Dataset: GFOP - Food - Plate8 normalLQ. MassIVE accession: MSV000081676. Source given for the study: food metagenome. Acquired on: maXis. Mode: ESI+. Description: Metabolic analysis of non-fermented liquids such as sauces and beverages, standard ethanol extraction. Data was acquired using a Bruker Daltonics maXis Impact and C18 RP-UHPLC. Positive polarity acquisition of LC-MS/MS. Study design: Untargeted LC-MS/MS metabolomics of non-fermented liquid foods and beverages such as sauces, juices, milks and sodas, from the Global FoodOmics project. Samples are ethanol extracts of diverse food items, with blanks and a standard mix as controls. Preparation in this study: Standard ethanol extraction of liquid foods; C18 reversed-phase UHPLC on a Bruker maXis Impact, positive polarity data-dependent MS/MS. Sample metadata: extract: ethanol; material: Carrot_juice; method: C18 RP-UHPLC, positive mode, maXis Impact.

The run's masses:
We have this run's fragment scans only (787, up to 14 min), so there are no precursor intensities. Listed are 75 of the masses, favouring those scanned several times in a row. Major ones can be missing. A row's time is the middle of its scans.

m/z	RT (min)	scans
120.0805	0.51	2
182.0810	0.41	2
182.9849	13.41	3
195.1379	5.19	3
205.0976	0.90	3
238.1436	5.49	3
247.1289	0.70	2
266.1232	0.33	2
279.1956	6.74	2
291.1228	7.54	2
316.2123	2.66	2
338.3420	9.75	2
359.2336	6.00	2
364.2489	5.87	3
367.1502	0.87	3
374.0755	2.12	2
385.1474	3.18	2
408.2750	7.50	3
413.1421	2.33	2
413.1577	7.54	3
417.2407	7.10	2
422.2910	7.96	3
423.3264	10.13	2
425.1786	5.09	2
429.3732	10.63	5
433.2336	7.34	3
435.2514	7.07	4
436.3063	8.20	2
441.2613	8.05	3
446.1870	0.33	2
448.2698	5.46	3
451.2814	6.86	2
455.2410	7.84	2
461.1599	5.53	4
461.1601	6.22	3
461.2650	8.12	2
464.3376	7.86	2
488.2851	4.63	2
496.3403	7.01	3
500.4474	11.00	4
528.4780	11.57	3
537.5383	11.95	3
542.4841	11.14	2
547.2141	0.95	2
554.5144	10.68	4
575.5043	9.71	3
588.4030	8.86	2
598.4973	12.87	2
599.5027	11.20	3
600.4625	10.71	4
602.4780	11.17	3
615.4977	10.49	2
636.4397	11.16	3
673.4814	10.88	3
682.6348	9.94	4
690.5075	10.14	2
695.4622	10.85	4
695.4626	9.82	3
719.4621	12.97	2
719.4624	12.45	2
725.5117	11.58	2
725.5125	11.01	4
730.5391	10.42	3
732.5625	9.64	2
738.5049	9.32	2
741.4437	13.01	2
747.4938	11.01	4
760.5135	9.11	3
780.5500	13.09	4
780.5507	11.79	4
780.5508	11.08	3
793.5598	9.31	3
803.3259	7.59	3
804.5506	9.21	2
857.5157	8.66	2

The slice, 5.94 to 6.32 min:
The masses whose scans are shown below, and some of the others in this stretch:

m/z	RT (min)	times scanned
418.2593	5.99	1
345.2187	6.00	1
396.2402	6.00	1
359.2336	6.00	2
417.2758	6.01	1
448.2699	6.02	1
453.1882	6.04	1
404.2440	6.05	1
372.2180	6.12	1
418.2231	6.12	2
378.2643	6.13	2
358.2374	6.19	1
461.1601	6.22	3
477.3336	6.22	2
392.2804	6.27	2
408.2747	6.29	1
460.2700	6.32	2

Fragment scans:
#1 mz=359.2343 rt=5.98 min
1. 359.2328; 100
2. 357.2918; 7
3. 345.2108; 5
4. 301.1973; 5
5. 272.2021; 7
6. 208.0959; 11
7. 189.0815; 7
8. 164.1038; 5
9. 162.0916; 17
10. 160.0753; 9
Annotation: Ion C21H31N2O3+, likely [M+H]+ of C21H30N2O3; structure open. A better scan would help confirm this.
Peak formulas, by exact mass: 359.2328: C21H31N2O3+ precursor | 208.0959: C11H14NO3+ | 162.0916: C10H12NO+ | 160.0753: C10H10NO+

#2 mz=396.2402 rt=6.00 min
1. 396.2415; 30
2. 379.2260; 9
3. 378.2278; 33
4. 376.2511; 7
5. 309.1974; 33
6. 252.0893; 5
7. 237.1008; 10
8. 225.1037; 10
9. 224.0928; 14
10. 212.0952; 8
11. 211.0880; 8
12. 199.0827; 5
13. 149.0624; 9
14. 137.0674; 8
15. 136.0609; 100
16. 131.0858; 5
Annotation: Neutral losses: H2O to 378.2278. Small ions: 131.0858 C10H11+.

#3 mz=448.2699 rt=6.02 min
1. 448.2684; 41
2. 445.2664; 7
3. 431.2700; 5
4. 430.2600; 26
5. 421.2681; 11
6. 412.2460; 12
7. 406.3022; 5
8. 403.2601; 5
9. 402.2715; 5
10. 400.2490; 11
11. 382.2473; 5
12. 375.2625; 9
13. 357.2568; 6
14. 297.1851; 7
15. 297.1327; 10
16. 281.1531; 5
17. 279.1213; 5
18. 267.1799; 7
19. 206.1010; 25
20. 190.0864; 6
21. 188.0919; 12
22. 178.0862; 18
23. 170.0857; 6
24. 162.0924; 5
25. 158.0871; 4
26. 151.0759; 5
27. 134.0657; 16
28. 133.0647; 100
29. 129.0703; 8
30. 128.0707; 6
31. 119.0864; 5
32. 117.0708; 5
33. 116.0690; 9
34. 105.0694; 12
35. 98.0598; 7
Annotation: Best ion formula, uncertain: C25H38NO6+.
Peak formulas, by exact mass: 448.2684: C25H38NO6+ precursor | 430.2600: C25H36NO5+ (H2O lost) | 412.2460: C25H34NO4+ (2 H2O lost) | 400.2490: C24H34NO4+ (CH4O2 lost) | 297.1851: C20H25O2+ | 297.1327: C15H21O6+ | 279.1213: C15H19O5+ | 267.1799: C12H27O6+ | 190.0864: C11H12NO2+ | 188.0919: C8H14NO4+ | 178.0862: C10H12NO2+ | 151.0759: C9H11O2+ | 133.0647: C9H9O+ | 129.0703: C10H9+ | 128.0707: C6H10NO2+ | 105.0694: C8H9+ | 98.0598: C5H8NO+

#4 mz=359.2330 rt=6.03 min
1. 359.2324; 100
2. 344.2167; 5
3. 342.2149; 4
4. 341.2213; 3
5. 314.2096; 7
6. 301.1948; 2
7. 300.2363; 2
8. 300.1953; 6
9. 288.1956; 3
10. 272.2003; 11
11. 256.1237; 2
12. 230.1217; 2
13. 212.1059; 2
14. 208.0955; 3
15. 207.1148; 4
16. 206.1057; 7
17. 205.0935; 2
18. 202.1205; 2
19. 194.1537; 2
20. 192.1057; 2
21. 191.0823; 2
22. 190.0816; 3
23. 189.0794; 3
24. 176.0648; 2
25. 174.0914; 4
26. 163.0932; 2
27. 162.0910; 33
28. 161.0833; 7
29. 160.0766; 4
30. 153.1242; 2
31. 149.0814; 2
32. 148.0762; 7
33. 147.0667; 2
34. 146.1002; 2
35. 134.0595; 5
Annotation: Ion C21H31N2O3+, likely [M+H]+ of C21H30N2O3; structure open.
Peak formulas, by exact mass: 359.2324: C21H31N2O3+ precursor | 341.2213: C21H29N2O2+ (H2O lost) | 314.2096: C20H28NO2+ (CH3NO lost) | 300.1953: C19H26NO2+ (C2H5NO lost) | 288.1956: C18H26NO2+ (C3H5NO lost) | 272.2003: C18H26NO+ (C3H5NO2 lost) | 212.1059: C14H14NO+ | 206.1057: C11H14N2O2+• | 194.1537: C12H20NO+ | 174.0914: C11H12NO+ | 162.0910: C10H12NO+ | 161.0833: C10H11NO+• | 148.0762: C9H10NO+ | 134.0595: C8H8NO+

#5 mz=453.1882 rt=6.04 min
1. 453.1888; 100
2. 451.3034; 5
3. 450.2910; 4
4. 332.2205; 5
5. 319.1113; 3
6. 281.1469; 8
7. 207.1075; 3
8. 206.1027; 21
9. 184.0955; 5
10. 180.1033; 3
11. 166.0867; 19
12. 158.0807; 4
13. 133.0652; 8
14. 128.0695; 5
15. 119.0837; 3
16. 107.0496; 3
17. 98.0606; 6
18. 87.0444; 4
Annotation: The ion is C24H30NaO7+. Another ion of the same compound would help confirm this.

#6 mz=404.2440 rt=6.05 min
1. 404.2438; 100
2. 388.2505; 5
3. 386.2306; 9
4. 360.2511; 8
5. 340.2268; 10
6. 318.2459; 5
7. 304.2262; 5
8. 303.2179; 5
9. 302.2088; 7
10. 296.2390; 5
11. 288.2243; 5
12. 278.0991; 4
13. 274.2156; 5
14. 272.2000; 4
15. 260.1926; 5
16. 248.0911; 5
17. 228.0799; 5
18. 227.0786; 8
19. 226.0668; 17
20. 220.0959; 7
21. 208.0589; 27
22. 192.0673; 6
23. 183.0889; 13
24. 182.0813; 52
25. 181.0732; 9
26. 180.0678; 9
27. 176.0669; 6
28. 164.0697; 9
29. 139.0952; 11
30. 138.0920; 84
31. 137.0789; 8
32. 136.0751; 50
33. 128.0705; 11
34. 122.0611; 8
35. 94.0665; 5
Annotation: Best ion formula, uncertain: C23H34NO5+.
Peak formulas, by exact mass: 404.2438: C23H34NO5+ precursor | 386.2306: C23H32NO4+ (H2O lost) | 340.2268: C22H30NO2+ (CH2O2 + H2O lost) | 304.2262: C19H30NO2+ | 274.2156: C18H28NO+ | 272.2000: C18H26NO+ | 248.0911: C13H14NO4+ | 220.0959: C12H14NO3+ | 183.0889: C9H13NO3+• | 182.0813: C9H12NO3+ | 181.0732: C9H11NO3+• | 164.0697: C9H10NO2+ | 138.0920: C8H12NO+ | 136.0751: C8H10NO+ | 128.0705: C6H10NO2+

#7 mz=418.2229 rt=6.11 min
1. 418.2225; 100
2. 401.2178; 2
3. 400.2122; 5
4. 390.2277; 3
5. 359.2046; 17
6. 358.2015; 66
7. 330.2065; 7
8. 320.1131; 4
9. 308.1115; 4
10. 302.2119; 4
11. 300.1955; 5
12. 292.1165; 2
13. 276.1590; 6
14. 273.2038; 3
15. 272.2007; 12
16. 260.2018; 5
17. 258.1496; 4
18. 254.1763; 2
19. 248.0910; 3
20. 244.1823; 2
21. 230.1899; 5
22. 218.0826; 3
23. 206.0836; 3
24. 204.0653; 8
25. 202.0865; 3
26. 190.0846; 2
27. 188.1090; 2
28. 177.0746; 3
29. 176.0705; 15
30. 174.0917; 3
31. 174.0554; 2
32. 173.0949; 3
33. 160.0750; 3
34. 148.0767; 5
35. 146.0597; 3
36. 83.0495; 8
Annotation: The ion is C23H32NO6+.
Peak formulas, by exact mass: 418.2225: C23H32NO6+ precursor | 400.2122: C23H30NO5+ (H2O lost) | 390.2277: C22H32NO5+ (CO lost) | 358.2015: C21H28NO4+ (C2H4O2 lost) | 330.2065: C20H28NO3+ (C3H4O3 lost) | 320.1131: C16H18NO6+ (C7H14 lost) | 308.1115: C15H18NO6+ | 302.2119: C19H28NO2+ | 300.1955: C19H26NO2+ | 276.1590: C16H22NO3+ | 272.2007: C18H26NO+ | 260.2018: C17H26NO+ | 258.1496: C16H20NO2+ | 248.0910: C13H14NO4+ | 230.1899: C16H24N+ | 204.0653: C11H10NO3+ | 202.0865: C12H12NO2+ | 176.0705: C10H10NO2+ | 174.0917: C11H12NO+ | 173.0949: C12H13O+ | 160.0750: C10H10NO+ | 83.0495: C5H7O+

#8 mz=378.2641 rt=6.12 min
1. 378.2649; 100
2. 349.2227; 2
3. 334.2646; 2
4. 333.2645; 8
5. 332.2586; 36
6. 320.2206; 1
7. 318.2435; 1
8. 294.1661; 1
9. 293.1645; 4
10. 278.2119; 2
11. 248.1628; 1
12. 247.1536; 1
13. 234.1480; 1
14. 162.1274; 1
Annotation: The ion is C22H36NO4+.
Peak formulas, by exact mass: 378.2649: C22H36NO4+ precursor | 332.2586: C21H34NO2+ (CH2O2 lost) | 278.2119: C17H28NO2+

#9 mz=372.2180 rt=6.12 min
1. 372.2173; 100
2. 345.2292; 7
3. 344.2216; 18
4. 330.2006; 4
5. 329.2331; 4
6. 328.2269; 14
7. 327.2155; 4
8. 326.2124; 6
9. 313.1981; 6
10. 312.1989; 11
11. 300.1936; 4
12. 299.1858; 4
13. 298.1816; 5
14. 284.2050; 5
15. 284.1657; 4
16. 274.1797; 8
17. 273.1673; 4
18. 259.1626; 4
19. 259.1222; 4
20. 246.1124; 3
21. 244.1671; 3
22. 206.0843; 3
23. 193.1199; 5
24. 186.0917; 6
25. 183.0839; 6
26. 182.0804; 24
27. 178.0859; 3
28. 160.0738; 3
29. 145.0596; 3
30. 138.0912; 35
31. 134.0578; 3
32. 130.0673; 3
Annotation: Best ion formula, uncertain: C22H30NO4+.
Peak formulas, by exact mass: 372.2173: C22H30NO4+ precursor | 344.2216: C21H30NO3+ (CO lost) | 328.2269: C21H30NO2+ (CO2 lost) | 326.2124: C21H28NO2+ (CH2O2 lost) | 274.1797: C17H24NO2+ (C5H6O2 lost) | 246.1124: C14H16NO3+ | 186.0917: C12H12NO+ | 182.0804: C9H12NO3+ | 178.0859: C10H12NO2+ | 138.0912: C8H12NO+

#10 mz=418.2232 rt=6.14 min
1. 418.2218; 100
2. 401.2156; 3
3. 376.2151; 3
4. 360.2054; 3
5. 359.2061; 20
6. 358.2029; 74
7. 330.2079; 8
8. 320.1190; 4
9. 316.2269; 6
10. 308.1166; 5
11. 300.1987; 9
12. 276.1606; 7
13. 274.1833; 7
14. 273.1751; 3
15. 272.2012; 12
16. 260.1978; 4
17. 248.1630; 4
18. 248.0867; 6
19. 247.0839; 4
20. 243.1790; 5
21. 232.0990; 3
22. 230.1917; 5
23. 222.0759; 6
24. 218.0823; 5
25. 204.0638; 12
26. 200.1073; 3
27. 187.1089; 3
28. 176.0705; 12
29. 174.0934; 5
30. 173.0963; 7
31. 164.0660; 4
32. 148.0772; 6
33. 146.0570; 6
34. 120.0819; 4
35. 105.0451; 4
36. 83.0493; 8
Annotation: Neutral losses: C2H4O2 to 358.2029. Small ions: 105.0451 C6H5N2+, 83.0493 C5H7O+.

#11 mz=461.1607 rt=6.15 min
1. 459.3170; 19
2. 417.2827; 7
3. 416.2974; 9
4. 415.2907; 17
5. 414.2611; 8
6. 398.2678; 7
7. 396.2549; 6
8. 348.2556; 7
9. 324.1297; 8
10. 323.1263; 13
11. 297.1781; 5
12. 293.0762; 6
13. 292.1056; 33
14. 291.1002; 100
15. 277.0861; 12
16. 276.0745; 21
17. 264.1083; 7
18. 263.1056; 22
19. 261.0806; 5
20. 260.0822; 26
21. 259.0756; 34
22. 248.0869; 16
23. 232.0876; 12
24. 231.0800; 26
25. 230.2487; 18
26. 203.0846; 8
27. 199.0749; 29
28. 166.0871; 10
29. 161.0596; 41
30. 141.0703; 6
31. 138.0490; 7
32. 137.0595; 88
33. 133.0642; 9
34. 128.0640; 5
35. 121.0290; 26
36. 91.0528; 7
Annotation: Ion C27H25O7+, likely [M+H]+ of C27H24O7; structure open.
Peak formulas, by exact mass: 323.1263: C20H19O4+ | 291.1002: C19H15O3+ | 277.0861: C18H13O3+ | 263.1056: C18H15O2+ | 260.0822: C18H12O2+• | 259.0756: C18H11O2+ | 232.0876: C17H12O+• | 231.0800: C17H11O+ | 203.0846: C16H11+ | 199.0749: C13H11O2+ | 161.0596: C10H9O2+ | 141.0703: C11H9+ | 137.0595: C8H9O2+ | 133.0642: C9H9O+ | 121.0290: C7H5O2+

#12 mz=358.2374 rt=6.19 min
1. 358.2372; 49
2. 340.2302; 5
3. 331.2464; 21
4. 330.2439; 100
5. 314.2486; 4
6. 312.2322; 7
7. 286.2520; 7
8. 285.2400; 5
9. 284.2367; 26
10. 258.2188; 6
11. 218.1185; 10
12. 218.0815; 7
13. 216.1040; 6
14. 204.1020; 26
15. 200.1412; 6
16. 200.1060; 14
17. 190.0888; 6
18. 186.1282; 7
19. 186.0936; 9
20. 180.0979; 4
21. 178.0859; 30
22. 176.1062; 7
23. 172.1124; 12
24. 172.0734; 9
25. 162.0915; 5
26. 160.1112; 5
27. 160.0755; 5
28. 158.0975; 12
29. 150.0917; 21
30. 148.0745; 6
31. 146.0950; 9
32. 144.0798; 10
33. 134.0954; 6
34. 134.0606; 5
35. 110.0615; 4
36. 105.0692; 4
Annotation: Ion C22H32NO3+, likely [M+H]+ of C22H31NO3; structure open.
Peak formulas, by exact mass: 358.2372: C22H32NO3+ precursor | 330.2439: C21H32NO2+ (CO lost) | 314.2486: C21H32NO+ (CO2 lost) | 312.2322: C21H30NO+ (CH2O2 lost) | 286.2520: C20H32N+ (C2O3 lost) | 284.2367: C20H30N+ (C2H2O3 lost) | 218.0815: C12H12NO3+ | 204.1020: C12H14NO2+ | 200.1060: C13H14NO+ | 186.1282: C13H16N+ | 178.0859: C10H12NO2+ | 176.1062: C11H14NO+ | 172.1124: C12H14N+ | 162.0915: C10H12NO+ | 160.1112: C11H14N+ | 160.0755: C10H10NO+ | 150.0917: C9H12NO+ | 144.0798: C10H10N+ | 134.0954: C9H12N+ | 134.0606: C8H8NO+ | 105.0692: C8H9+
Candidates for C22H33NO4 [M+H-H2O]+, with the chance of each: 0.15 Neotuberostemonine, CCC1C2CCCCN3C(C4CC(C)C(=O)O4)CC(C4C(C)C(=O)OC14)C23 | 0.85 other

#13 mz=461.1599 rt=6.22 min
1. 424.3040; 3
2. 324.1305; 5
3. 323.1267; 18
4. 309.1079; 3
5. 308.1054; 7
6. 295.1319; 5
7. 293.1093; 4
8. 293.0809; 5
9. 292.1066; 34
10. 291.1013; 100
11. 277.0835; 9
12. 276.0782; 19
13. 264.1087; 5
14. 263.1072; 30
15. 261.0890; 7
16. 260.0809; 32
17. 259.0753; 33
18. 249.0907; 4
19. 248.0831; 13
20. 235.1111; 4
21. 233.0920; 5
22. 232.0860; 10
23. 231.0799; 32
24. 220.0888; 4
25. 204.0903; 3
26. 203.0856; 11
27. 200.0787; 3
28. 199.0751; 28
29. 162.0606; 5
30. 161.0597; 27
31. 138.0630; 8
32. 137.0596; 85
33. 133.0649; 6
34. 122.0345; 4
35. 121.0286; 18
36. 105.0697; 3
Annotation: Ion C27H25O7+, likely [M+H]+ of C27H24O7; structure open.
Peak formulas, by exact mass: 323.1267: C20H19O4+ | 295.1319: C19H19O3+ | 293.0809: C18H13O4+ | 291.1013: C19H15O3+ | 276.0782: C18H12O3+• | 263.1072: C18H15O2+ | 259.0753: C18H11O2+ | 249.0907: C17H13O2+ | 248.0831: C17H12O2+• | 231.0799: C17H11O+ | 203.0856: C16H11+ | 199.0751: C13H11O2+ | 161.0597: C10H9O2+ | 137.0596: C8H9O2+ | 133.0649: C9H9O+ | 121.0286: C7H5O2+

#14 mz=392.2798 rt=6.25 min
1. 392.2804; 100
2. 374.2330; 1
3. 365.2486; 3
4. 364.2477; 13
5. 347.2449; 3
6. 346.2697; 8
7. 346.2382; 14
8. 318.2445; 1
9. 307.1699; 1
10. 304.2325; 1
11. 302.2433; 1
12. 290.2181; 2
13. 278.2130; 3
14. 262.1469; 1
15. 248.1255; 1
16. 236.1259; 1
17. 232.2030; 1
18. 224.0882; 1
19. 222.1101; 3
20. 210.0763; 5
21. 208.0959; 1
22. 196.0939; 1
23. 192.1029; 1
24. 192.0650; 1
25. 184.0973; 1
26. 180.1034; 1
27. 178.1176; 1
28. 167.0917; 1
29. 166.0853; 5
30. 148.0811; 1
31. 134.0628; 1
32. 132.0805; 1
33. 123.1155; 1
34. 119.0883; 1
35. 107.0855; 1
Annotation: Ion C23H38NO4+, likely [M+H]+ of C23H37NO4; structure open.
Peak formulas, by exact mass: 392.2804: C23H38NO4+ precursor | 364.2477: C21H34NO4+ (C2H4 lost) | 347.2449: C21H33NO3+• | 346.2382: C21H32NO3+ (C2H6O lost) | 210.0763: C10H12NO4+ | 208.0959: C11H14NO3+ | 192.0650: C10H10NO3+ | 184.0973: C9H14NO3+ | 166.0853: C9H12NO2+ | 132.0805: C9H10N+ | 107.0855: C8H11+
Candidates for C23H37NO4 [M+H]+, with the chance of each: 0.39 14-(4-ethoxycarbonylanilino)tetradecanoic acid, CCOC(=O)c1ccc(NCCCCCCCCCCCCCC(=O)O)cc1 | 0.61 other

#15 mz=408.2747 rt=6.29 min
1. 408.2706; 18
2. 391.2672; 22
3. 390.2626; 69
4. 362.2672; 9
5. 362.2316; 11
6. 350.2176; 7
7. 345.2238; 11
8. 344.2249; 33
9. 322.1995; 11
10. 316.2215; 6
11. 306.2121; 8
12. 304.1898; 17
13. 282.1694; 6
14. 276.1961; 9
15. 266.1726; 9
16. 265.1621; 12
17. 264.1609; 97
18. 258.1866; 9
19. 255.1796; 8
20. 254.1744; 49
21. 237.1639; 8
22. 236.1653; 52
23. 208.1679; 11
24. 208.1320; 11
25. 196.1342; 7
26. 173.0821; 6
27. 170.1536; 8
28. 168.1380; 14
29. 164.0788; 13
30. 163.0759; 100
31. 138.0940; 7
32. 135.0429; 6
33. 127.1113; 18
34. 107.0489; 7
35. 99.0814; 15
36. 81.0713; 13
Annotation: The ion is C23H38NO5+.
Peak formulas, by exact mass: 408.2706: C23H38NO5+ precursor | 390.2626: C23H36NO4+ (H2O lost) | 362.2672: C22H36NO3+ (CH2O2 lost) | 362.2316: C21H32NO4+ (C2H6O lost) | 322.1995: C18H28NO4+ (C5H10O lost) | 304.1898: C18H26NO3+ | 282.1694: C15H24NO4+ | 276.1961: C17H26NO2+ | 254.1744: C14H24NO3+ | 236.1653: C14H22NO2+ | 208.1320: C12H18NO2+ | 170.1536: C10H20NO+ | 168.1380: C10H18NO+ | 163.0759: C10H11O2+ | 127.1113: C8H15O+ | 107.0489: C7H7O+

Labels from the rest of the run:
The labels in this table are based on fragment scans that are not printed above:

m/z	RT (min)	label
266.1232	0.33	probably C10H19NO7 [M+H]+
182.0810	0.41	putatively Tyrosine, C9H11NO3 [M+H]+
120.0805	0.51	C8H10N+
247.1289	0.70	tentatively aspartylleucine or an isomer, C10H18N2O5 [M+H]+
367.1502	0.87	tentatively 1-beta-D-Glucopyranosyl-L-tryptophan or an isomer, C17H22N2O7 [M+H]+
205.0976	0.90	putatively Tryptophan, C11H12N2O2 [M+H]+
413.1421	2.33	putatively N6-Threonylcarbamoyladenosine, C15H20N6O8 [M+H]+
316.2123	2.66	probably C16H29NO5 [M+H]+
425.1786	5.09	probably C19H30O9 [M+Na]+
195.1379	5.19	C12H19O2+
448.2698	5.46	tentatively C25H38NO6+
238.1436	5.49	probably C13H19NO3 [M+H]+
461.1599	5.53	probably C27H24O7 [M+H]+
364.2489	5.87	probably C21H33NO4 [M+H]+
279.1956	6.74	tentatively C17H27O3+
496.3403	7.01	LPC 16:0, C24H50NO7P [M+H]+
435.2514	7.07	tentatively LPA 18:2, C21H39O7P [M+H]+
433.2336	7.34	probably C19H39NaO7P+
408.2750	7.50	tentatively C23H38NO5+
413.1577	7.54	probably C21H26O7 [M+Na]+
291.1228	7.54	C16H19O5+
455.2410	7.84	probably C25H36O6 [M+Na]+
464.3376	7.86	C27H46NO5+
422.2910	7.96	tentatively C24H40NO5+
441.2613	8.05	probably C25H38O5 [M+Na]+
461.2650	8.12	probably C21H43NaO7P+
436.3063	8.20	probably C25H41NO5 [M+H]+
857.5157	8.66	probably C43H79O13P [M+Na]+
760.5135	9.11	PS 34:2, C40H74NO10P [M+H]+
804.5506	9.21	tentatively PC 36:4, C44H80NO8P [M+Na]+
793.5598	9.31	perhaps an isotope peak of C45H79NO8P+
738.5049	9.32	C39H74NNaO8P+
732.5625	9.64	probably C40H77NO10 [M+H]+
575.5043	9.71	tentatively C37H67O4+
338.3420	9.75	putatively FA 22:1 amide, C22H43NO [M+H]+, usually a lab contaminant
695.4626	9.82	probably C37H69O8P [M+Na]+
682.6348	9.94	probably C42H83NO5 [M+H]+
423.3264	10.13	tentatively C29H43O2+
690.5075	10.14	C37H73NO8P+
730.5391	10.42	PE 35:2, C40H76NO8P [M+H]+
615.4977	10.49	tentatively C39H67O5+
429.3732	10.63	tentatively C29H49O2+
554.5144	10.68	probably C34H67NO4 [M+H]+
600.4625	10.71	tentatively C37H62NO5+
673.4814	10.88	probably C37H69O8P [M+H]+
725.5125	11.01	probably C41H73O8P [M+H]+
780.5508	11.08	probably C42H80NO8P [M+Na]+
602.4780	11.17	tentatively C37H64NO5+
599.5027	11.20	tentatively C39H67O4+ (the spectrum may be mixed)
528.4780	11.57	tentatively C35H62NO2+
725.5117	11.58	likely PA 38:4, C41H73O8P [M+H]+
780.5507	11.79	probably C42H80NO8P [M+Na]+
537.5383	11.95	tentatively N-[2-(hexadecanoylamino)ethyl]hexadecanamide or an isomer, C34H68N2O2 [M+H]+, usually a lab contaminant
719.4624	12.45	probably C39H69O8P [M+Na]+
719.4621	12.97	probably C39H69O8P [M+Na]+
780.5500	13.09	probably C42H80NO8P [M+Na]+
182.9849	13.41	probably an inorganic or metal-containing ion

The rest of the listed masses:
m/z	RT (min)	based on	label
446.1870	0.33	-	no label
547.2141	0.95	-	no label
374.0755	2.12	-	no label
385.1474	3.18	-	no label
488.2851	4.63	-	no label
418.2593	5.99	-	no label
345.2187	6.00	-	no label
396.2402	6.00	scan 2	no label
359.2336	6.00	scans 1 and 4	probably C21H30N2O3 [M+H]+
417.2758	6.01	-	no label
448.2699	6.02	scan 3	tentatively C25H38NO6+
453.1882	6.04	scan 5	probably C24H30NaO7+
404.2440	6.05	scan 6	tentatively C23H34NO5+
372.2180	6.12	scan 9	tentatively C22H30NO4+
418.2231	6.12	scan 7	C23H32NO6+
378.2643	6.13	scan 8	C22H36NO4+
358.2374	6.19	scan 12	probably C22H31NO3 [M+H]+
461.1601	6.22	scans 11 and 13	probably C27H24O7 [M+H]+
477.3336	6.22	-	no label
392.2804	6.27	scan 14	probably C23H37NO4 [M+H]+
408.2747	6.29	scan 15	C23H38NO5+
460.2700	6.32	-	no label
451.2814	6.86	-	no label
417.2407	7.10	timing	probably [M+H-H2O]+ of the molecule that gives 435.2514 (tentatively LPA 18:2)
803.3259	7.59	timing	probably [2M+Na]+ of the molecule that gives 413.1577 (C21H26O7)
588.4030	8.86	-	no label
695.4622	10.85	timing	probably [M+Na]+ of the molecule that gives 673.4814 (C37H69O8P)
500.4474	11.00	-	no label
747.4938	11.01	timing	probably [M+Na]+ of the molecule that gives 725.5125 (C41H73O8P)
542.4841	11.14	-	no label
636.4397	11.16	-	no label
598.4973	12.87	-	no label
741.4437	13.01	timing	probably [M+2Na-H]+ of the molecule that gives 719.4621 (C39H69O8P)

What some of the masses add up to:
- At 7.07 min, 2 masses probably come from one molecule, tentatively LPA 18:2 (C21H39O7P): 435.2514 [M+H]+ and 417.2407 [M+H-H2O]+.
- At 7.54 min, 2 masses probably come from one molecule, C21H26O7: 413.1577 [M+Na]+ and 803.3259 [2M+Na]+.
- At 10.88 min, 2 masses probably come from one molecule, C37H69O8P: 673.4814 [M+H]+ and 695.4622 [M+Na]+.
- At 11.01 min, 2 masses probably come from one molecule, C41H73O8P: 725.5125 [M+H]+ and 747.4938 [M+Na]+.
- At 12.97 min, 2 masses probably come from one molecule, C39H69O8P: 719.4621 [M+Na]+ and 741.4437 [M+2Na-H]+.